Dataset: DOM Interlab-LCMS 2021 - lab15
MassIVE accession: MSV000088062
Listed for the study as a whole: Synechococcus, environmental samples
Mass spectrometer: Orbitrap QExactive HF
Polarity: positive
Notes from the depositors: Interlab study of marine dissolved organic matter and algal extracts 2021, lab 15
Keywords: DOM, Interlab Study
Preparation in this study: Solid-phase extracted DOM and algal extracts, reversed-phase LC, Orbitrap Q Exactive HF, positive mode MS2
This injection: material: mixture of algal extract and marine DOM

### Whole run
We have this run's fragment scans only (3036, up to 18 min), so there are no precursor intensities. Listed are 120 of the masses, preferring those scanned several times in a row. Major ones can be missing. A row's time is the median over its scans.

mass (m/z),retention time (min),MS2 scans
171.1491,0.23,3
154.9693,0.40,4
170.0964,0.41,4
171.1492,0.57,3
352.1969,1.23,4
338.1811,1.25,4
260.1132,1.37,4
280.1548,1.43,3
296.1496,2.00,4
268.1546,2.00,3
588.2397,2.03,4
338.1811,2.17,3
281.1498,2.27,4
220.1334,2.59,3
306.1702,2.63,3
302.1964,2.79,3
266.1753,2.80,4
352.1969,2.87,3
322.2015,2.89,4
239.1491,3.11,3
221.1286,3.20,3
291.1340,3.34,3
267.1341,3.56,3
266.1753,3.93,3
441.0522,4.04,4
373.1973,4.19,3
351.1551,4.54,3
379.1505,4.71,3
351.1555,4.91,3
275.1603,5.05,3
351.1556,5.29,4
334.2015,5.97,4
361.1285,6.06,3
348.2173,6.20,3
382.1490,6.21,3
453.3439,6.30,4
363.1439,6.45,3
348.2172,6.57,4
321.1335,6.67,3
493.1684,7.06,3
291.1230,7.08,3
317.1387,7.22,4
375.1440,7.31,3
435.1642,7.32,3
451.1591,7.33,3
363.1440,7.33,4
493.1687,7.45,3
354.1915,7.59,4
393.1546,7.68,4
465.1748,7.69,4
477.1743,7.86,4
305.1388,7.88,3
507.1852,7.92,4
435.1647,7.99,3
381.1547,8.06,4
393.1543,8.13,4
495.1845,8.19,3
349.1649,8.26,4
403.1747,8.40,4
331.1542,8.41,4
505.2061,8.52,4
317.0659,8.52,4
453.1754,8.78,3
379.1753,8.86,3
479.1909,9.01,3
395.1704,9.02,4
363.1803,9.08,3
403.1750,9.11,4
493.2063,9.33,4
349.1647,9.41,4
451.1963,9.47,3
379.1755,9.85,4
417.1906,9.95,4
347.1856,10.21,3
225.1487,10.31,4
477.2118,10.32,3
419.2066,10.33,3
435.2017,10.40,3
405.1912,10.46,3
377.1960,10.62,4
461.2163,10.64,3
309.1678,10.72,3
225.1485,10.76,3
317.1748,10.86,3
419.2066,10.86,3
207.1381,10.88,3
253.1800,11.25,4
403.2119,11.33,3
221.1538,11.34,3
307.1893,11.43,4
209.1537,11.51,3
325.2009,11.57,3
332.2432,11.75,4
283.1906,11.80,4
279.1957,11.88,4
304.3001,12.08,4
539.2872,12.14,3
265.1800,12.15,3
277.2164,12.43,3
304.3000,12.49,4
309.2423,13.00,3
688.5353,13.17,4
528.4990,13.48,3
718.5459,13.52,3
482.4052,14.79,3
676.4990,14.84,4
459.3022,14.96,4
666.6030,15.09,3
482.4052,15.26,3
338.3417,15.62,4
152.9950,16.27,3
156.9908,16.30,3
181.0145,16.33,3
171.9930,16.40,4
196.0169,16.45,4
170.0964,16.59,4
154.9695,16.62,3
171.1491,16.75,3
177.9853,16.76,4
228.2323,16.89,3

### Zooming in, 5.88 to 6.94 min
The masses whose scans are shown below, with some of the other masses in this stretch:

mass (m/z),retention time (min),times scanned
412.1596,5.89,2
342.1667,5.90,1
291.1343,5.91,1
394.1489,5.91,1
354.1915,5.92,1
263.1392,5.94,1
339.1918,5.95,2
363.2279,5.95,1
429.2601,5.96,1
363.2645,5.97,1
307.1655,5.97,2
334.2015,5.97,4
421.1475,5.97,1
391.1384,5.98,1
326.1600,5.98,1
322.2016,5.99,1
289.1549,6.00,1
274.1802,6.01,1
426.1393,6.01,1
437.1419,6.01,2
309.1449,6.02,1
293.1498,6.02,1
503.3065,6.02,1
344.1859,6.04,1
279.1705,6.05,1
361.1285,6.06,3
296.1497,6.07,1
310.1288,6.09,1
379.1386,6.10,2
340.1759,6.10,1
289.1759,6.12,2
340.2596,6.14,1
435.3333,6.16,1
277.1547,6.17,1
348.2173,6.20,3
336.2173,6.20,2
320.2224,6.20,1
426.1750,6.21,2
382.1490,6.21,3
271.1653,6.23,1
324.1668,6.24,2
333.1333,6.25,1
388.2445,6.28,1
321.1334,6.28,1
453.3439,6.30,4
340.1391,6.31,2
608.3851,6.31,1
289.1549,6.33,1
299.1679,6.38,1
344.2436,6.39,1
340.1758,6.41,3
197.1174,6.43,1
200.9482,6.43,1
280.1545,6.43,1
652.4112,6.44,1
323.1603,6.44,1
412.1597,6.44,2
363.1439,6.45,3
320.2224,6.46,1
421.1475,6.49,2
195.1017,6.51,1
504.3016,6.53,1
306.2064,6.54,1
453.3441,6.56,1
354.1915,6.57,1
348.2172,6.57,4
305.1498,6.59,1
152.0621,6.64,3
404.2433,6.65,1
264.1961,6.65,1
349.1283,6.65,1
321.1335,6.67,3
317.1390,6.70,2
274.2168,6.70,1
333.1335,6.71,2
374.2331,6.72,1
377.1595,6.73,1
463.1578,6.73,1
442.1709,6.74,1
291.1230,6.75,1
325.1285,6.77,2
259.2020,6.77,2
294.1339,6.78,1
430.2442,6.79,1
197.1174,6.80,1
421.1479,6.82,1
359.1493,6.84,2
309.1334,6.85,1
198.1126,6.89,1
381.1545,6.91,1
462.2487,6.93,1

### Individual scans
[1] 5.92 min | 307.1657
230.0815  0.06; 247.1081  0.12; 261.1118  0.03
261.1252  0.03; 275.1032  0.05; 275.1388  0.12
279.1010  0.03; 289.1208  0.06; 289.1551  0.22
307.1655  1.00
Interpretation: Likely formula C16H22N2O4 ([M+H]+, ion C16H23N2O4+).
Peak formulas, by exact mass:
  230.0815 C13H12NO3+
  247.1081 C13H15N2O3+ loss of C3H8O
  261.1118 C15H17O4+ loss of CH6N2
  275.1388 C15H19N2O3+ loss of CH4O
  289.1551 C16H21N2O3+ loss of H2O
  307.1655 precursor

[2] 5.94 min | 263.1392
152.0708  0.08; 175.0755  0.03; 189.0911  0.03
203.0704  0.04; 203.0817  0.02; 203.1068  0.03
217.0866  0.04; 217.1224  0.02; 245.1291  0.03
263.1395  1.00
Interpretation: Ion formula probably C14H19N2O3+. The call may need more than this one scan.
Peak formulas, by exact mass:
  152.0708 C8H10NO2+
  175.0755 C11H11O2+ loss of C3H8N2O
  189.0911 C12H13O2+ loss of C2H6N2O
  203.0704 C12H11O3+ loss of C2H8N2
  203.0817 C11H11N2O2+ loss of C3H8O
  203.1068 C13H15O2+ loss of CH4N2O
  217.0866 C13H13O3+ loss of CH6N2
  245.1291 C14H17N2O2+ loss of H2O
  263.1395 precursor

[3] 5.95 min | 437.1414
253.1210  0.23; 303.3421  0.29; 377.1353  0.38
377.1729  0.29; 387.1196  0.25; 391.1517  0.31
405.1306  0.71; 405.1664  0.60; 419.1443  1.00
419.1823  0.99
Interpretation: No annotation.

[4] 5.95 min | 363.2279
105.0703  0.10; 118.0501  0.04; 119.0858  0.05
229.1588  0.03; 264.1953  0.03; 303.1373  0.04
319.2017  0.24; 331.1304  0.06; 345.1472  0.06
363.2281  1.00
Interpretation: Low-mass fragments fit 119.0858 C9H11+, 118.0501 C4H8NO3+, 105.0703 C8H9+. Ranked ion formulas (unconfirmed): C20H31N2O4+ 0.30.

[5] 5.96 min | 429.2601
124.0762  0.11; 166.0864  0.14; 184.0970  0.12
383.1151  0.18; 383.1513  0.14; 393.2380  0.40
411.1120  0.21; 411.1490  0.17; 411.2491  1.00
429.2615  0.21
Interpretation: Ion formula probably C21H37N2O7+.
Peak formulas, by exact mass:
  124.0762 C7H10NO+
  166.0864 C9H12NO2+
  184.0970 C9H14NO3+
  393.2380 C21H33N2O5+ loss of 2 H2O
  411.2491 C21H35N2O6+ loss of H2O
  429.2615 precursor

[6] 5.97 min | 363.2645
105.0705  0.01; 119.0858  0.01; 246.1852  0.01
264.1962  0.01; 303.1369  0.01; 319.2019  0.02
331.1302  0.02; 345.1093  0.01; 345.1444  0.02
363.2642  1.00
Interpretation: Ion formula probably C21H35N2O3+.

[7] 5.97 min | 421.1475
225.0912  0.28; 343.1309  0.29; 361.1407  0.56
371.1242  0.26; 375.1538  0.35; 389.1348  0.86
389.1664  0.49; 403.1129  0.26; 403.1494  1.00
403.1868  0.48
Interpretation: Unassigned.

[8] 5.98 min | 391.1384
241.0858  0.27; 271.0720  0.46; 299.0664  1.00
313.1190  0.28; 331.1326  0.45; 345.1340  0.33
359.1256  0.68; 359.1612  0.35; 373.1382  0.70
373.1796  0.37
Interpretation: Losses from the precursor: CH2O2 to 345.1340.

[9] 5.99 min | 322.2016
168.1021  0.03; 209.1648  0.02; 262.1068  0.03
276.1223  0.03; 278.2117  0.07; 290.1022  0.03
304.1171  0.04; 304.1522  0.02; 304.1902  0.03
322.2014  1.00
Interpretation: Ion formula probably C18H28NO4+. A better scan would help confirm this.

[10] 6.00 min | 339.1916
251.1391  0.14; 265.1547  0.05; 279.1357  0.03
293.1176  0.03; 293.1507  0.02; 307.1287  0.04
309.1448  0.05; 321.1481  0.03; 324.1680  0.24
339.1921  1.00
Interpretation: Ion formula probably C17H27N2O5+.
Peak formulas, by exact mass:
  251.1391 C13H19N2O3+ loss of C4H8O2
  265.1547 C14H21N2O3+ loss of C3H6O2
  293.1507 C15H21N2O4+ loss of C2H6O
  309.1448 C15H21N2O5+ loss of C2H6
  324.1680 C16H24N2O5+•
  339.1921 precursor

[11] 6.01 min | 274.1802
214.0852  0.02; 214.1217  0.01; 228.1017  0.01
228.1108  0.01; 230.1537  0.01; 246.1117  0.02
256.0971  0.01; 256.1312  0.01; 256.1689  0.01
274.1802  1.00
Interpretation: Ion formula probably C17H24NO2+. The call may need more than this one scan.

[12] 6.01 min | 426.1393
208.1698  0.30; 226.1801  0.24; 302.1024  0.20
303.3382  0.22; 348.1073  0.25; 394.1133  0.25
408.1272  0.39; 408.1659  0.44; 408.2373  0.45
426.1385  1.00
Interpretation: Ion formula probably C19H24NO10+.

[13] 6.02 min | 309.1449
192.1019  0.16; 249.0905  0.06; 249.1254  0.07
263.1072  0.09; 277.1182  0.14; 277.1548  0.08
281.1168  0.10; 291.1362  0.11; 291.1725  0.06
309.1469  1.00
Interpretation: Likely formula C15H20N2O5 ([M+H]+, ion C15H21N2O5+).

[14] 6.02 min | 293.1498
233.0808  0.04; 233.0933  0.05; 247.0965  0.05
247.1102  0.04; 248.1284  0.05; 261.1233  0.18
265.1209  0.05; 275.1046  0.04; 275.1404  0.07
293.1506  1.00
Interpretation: Likely formula C15H20N2O4 ([M+H]+, ion C15H21N2O4+).
Peak formulas, by exact mass:
  233.0808 C13H13O4+ loss of C2H8N2
  233.0933 C12H13N2O3+ loss of C3H8O
  247.0965 C14H15O4+ loss of CH6N2
  248.1284 C14H18NO3+ loss of CH3NO
  261.1233 C14H17N2O3+ loss of CH4O
  275.1404 C15H19N2O3+ loss of H2O
  293.1506 precursor

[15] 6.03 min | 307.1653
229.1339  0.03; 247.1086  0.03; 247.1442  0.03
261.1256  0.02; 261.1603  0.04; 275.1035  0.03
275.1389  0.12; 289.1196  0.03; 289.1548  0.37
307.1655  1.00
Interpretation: Likely formula C16H22N2O4 ([M+H]+, ion C16H23N2O4+).
Peak formulas, by exact mass:
  229.1339 C14H17N2O+ loss of C2H6O3
  247.1086 C13H15N2O3+ loss of C3H8O
  247.1442 C14H19N2O2+ loss of C2H4O2
  261.1603 C15H21N2O2+ loss of CH2O2
  275.1389 C15H19N2O3+ loss of CH4O
  289.1548 C16H21N2O3+ loss of H2O
  307.1655 precursor

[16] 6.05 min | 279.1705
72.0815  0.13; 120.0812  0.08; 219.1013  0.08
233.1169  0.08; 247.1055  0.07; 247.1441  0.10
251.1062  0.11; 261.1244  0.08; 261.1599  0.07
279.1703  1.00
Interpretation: Ion formula probably C15H23N2O3+.
Peak formulas, by exact mass:
  72.0815 C4H10N+
  120.0812 C8H10N+
  219.1013 C13H15O3+ loss of C2H8N2
  233.1169 C14H17O3+ loss of CH6N2
  247.1441 C14H19N2O2+ loss of CH4O
  261.1599 C15H21N2O2+ loss of H2O
  279.1703 precursor

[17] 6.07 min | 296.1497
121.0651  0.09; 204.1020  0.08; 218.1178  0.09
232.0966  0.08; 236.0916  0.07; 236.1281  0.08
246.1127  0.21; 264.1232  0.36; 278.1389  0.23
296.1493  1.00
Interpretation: Likely formula C15H21NO5 ([M+H]+, ion C15H22NO5+).
Peak formulas, by exact mass:
  121.0651 C8H9O+
  204.1020 C12H14NO2+ loss of C3H8O3
  218.1178 C13H16NO2+ loss of C2H6O3
  232.0966 C13H14NO3+
  236.0916 C12H14NO4+ loss of C3H8O
  236.1281 C13H18NO3+ loss of C2H4O2
  246.1127 C14H16NO3+
  264.1232 C14H18NO4+ loss of CH4O
  278.1389 C15H20NO4+ loss of H2O
  296.1493 precursor

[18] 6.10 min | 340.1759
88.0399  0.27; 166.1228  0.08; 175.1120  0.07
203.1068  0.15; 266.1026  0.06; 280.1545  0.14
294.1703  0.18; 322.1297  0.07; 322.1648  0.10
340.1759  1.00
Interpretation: Composition C17H26NO6+; not identified further.
Peak formulas, by exact mass:
  88.0399 C3H6NO2+
  166.1228 C10H16NO+
  175.1120 C12H15O+
  203.1068 C13H15O2+
  266.1026 C13H16NO5+ loss of C4H10O
  280.1545 C15H22NO4+ loss of C2H4O2
  294.1703 C16H24NO4+ loss of CH2O2
  322.1648 C17H24NO5+ loss of H2O
  340.1759 precursor

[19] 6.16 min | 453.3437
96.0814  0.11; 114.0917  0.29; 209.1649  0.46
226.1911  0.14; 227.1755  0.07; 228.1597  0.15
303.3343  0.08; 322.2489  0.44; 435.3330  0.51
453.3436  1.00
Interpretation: Composition C24H45N4O4+; not identified further. Likely class: Lactams.
Peak formulas, by exact mass:
  96.0814 C6H10N+
  114.0917 C6H12NO+
  209.1649 C12H21N2O+
  226.1911 C12H24N3O+
  227.1755 C12H23N2O2+
  228.1597 C12H22NO3+
  322.2489 C18H32N3O2+
  435.3330 C24H43N4O3+ loss of H2O
  453.3436 precursor

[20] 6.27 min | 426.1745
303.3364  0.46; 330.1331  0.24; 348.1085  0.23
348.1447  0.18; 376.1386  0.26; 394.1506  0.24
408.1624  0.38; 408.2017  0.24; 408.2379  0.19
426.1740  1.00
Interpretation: Unknown.

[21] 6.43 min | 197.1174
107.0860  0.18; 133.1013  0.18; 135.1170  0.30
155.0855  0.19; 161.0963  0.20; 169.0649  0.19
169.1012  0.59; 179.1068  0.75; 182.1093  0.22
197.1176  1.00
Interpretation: Likely Loliolide, CC1(C)CC(O)CC2(C)OC(=O)C=C12 (C11H16O3, [M+H]+).
Candidates for C11H16O3 [M+H]+, with the chance of each:
  Loliolide, CC1(C)CC(O)CC2(C)OC(=O)C=C12, p=77%
  something else, p=23%
Peak formulas, by exact mass:
  107.0860 C8H11+ loss of C3H6O3
  133.1013 C10H13+ loss of CH2O2 + H2O
  135.1170 C10H15+ loss of CH2O3
  161.0963 C11H13O+ loss of 2 H2O
  179.1068 C11H15O2+ loss of H2O
  197.1176 precursor

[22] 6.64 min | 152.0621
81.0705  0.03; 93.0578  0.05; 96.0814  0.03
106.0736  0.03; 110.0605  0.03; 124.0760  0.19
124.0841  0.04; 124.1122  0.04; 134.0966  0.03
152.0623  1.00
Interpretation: Unknown.

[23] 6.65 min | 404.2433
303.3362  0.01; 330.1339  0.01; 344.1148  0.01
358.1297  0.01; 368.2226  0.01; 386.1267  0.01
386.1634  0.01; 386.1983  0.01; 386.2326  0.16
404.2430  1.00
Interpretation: Likely formula C23H33NO5 ([M+H]+, ion C23H34NO5+).
Peak formulas, by exact mass:
  368.2226 C23H30NO3+ loss of 2 H2O
  386.2326 C23H32NO4+ loss of H2O
  404.2430 precursor

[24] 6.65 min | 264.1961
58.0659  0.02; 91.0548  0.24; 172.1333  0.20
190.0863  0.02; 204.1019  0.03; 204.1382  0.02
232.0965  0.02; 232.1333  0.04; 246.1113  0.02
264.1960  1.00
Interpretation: Ion formula probably C16H26NO2+.
Peak formulas, by exact mass:
  58.0659 C3H8N+
  91.0548 C7H7+
  172.1333 C9H18NO2+ loss of C7H8
  204.1382 C13H18NO+ loss of C3H8O
  264.1960 precursor

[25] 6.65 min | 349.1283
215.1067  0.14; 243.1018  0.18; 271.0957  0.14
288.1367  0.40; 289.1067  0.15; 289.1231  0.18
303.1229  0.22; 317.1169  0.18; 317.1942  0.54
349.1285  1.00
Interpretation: Likely formula C18H20O7 ([M+H]+, ion C18H21O7+). A better scan would help confirm this.
Peak formulas, by exact mass:
  215.1067 C14H15O2+
  243.1018 C15H15O3+
  288.1367 C17H20O4+•
  289.1067 C16H17O5+ loss of C2H4O2
  303.1229 C17H19O5+ loss of CH2O2
  349.1285 precursor

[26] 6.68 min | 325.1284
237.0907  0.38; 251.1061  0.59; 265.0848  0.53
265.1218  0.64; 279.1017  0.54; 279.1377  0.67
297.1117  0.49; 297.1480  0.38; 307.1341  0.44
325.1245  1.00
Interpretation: Ion formula probably C16H21O7+. The call may need more than this one scan.

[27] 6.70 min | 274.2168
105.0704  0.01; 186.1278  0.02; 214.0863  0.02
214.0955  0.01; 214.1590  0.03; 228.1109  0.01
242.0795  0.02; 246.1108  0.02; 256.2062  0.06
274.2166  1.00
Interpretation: Likely formula C18H27NO ([M+H]+, ion C18H28NO+).

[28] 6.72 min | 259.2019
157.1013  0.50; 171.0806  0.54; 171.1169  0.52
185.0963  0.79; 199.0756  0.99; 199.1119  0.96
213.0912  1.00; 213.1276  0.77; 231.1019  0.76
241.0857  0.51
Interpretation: Ion formula probably C13H27N2O3+. The call may need more than this one scan.

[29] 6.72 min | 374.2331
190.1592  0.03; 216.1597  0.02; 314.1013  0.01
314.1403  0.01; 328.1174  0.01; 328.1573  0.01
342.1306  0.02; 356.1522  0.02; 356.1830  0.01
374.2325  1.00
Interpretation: Ion formula probably C22H32NO4+.

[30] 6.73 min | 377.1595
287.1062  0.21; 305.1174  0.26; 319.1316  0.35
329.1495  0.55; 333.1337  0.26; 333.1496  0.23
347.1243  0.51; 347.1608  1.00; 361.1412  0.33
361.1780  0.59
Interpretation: Likely formula C20H24O7 ([M+H]+, ion C20H25O7+).

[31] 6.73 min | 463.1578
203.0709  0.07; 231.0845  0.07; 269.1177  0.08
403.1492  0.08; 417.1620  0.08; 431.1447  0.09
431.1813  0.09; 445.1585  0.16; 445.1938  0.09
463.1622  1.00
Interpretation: No confident match or formula.

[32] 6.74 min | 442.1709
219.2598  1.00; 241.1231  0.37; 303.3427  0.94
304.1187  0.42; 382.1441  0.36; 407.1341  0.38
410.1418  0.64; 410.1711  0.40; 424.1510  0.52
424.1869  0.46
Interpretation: Losses from the precursor: H2O + NH3 to 407.1341.

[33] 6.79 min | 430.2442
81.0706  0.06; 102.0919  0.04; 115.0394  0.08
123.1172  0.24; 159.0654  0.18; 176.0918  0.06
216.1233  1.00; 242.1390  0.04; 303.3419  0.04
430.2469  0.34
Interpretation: Likely COC(=O)CCC(=O)OCCN1C(C)(C)CC(OC(=O)CCC(=O)OC)CC1(C)C (C21H35NO8, [M+H]+).
Candidates for C21H35NO8 [M+H]+, with the chance of each:
  COC(=O)CCC(=O)OCCN1C(C)(C)CC(OC(=O)CCC(=O)OC)CC1(C)C, p=77%
  something else, p=23%
Peak formulas, by exact mass:
  81.0706 C6H9+
  115.0394 C5H7O3+ (*C(=O)CCC(=O)OC)
  123.1172 C9H15+
  159.0654 C7H11O4+ (*CCOC(=O)CCC(=O)OC)
  176.0918 C7H14NO4+
  216.1233 C10H18NO4+
  430.2469 precursor

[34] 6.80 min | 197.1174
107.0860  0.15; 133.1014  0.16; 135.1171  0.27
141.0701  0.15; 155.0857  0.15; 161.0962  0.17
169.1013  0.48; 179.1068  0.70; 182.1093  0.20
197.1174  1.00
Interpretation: Likely Loliolide, CC1(C)CC(O)CC2(C)OC(=O)C=C12 (C11H16O3, [M+H]+).
Candidates for C11H16O3 [M+H]+, with the chance of each:
  Loliolide, CC1(C)CC(O)CC2(C)OC(=O)C=C12, p=79%
  something else, p=21%
Peak formulas, by exact mass:
  107.0860 C8H11+ loss of C3H6O3
  133.1014 C10H13+ loss of CH2O2 + H2O
  135.1171 C10H15+ loss of CH2O3
  161.0962 C11H13O+ loss of 2 H2O
  179.1068 C11H15O2+ loss of H2O
  197.1174 precursor

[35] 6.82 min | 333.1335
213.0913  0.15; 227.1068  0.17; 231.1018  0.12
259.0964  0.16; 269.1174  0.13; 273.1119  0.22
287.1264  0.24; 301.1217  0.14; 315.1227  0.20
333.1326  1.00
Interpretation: Composition C18H21O6+; not identified further.
Peak formulas, by exact mass:
  213.0913 C14H13O2+
  227.1068 C15H15O2+
  231.1018 C14H15O3+
  259.0964 C15H15O4+ loss of C3H6O2
  269.1174 C17H17O3+ loss of CH2O2 + H2O
  273.1119 C16H17O4+ loss of C2H4O2
  315.1227 C18H19O5+ loss of H2O
  333.1326 precursor

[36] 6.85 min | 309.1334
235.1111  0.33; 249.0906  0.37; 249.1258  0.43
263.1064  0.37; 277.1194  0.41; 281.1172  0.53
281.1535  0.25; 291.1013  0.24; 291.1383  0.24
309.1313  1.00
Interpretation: Composition C16H21O6+; not identified further. This ion alone may not settle the call.

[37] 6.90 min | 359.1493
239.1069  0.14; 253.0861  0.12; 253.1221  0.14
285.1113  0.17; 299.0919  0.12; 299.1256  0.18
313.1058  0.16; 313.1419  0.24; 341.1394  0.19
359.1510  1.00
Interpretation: Composition C20H23O6+; not identified further.
Peak formulas, by exact mass:
  239.1069 C16H15O2+
  253.0861 C16H13O3+
  253.1221 C17H17O2+
  299.0919 C17H15O5+ loss of C3H8O
  341.1394 C20H21O5+ loss of H2O
  359.1510 precursor

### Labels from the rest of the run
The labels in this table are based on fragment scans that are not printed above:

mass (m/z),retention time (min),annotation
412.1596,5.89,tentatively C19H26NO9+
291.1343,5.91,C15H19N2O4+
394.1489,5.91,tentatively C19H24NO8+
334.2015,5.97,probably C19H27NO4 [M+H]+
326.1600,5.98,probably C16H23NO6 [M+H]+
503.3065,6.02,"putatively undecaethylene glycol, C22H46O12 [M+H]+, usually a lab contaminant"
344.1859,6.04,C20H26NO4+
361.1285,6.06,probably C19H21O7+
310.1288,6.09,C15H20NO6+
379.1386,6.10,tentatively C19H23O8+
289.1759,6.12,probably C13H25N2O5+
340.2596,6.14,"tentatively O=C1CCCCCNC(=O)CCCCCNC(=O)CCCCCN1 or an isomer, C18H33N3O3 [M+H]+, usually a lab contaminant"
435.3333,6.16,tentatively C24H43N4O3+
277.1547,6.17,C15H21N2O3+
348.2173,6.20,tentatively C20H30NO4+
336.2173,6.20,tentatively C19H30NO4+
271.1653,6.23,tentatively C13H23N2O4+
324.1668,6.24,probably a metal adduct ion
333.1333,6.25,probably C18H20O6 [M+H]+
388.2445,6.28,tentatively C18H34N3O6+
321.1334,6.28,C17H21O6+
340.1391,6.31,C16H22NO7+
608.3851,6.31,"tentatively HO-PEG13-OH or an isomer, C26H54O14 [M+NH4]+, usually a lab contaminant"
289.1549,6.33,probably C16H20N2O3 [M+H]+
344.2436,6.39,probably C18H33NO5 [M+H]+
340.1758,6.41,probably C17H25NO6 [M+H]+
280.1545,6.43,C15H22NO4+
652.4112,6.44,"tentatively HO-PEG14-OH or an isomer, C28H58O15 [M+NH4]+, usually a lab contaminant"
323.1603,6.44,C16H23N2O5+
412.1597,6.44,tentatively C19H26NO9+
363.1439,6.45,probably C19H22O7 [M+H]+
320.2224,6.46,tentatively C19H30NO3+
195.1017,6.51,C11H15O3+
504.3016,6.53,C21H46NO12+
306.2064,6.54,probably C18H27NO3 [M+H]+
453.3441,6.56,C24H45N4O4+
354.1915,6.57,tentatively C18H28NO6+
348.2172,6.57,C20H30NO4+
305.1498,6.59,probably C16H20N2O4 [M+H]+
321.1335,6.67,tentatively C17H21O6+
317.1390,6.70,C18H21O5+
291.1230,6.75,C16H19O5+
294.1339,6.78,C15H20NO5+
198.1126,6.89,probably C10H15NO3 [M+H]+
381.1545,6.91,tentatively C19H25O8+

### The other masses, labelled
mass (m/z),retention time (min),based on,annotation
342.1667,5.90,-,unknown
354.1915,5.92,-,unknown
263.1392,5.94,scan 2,tentatively C14H19N2O3+
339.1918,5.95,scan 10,tentatively C17H27N2O5+
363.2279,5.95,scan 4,unknown
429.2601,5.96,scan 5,tentatively C21H37N2O7+
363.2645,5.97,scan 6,tentatively C21H35N2O3+
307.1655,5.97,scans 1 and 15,probably C16H22N2O4 [M+H]+
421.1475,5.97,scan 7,unknown
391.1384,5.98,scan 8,unknown
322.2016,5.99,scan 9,tentatively C18H28NO4+
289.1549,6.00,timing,probably [M+H-H2O]+ of the molecule that gives 307.1655 (C16H22N2O4)
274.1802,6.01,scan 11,tentatively C17H24NO2+
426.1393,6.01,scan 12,tentatively C19H24NO10+
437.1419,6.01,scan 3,unknown
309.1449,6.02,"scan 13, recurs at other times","probably C15H20N2O5 [M+H]+ (perhaps background, or a peak's tail)"
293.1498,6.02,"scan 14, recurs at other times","probably C15H20N2O4 [M+H]+ (perhaps background, or a peak's tail)"
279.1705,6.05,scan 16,tentatively C15H23N2O3+
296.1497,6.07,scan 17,probably C15H21NO5 [M+H]+
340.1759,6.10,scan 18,C17H26NO6+
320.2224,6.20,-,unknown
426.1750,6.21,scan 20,unknown
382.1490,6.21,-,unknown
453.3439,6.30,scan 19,C24H45N4O4+
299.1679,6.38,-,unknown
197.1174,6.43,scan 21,"likely Loliolide, C11H16O3 [M+H]+"
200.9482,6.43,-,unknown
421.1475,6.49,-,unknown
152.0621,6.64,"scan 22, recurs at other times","unknown (perhaps background, or a peak's tail)"
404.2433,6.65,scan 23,probably C23H33NO5 [M+H]+
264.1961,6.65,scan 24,tentatively C16H26NO2+
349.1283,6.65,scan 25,probably C18H20O7 [M+H]+
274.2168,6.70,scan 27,probably C18H27NO [M+H]+
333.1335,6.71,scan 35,C18H21O6+
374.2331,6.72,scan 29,tentatively C22H32NO4+
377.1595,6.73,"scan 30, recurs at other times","probably C20H24O7 [M+H]+ (perhaps background, or a peak's tail)"
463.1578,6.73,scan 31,unknown
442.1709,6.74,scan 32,unknown
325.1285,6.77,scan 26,tentatively C16H21O7+
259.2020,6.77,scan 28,tentatively C13H27N2O3+
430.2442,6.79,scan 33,"likely COC(=O)CCC(=O)OCCN1C(C)(C)CC(OC(=O)CCC(=O)OC)CC1(C)C, C21H35NO8 [M+H]+, usually a lab contaminant"
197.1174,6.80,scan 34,"likely Loliolide, C11H16O3 [M+H]+"
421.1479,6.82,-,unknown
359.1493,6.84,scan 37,C20H23O6+
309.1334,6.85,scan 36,probably C16H21O6+
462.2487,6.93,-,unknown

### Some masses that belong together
- At 5.97 min, 2 masses probably come from one molecule, C16H22N2O4: 307.1655 [M+H]+ and 289.1549 [M+H-H2O]+.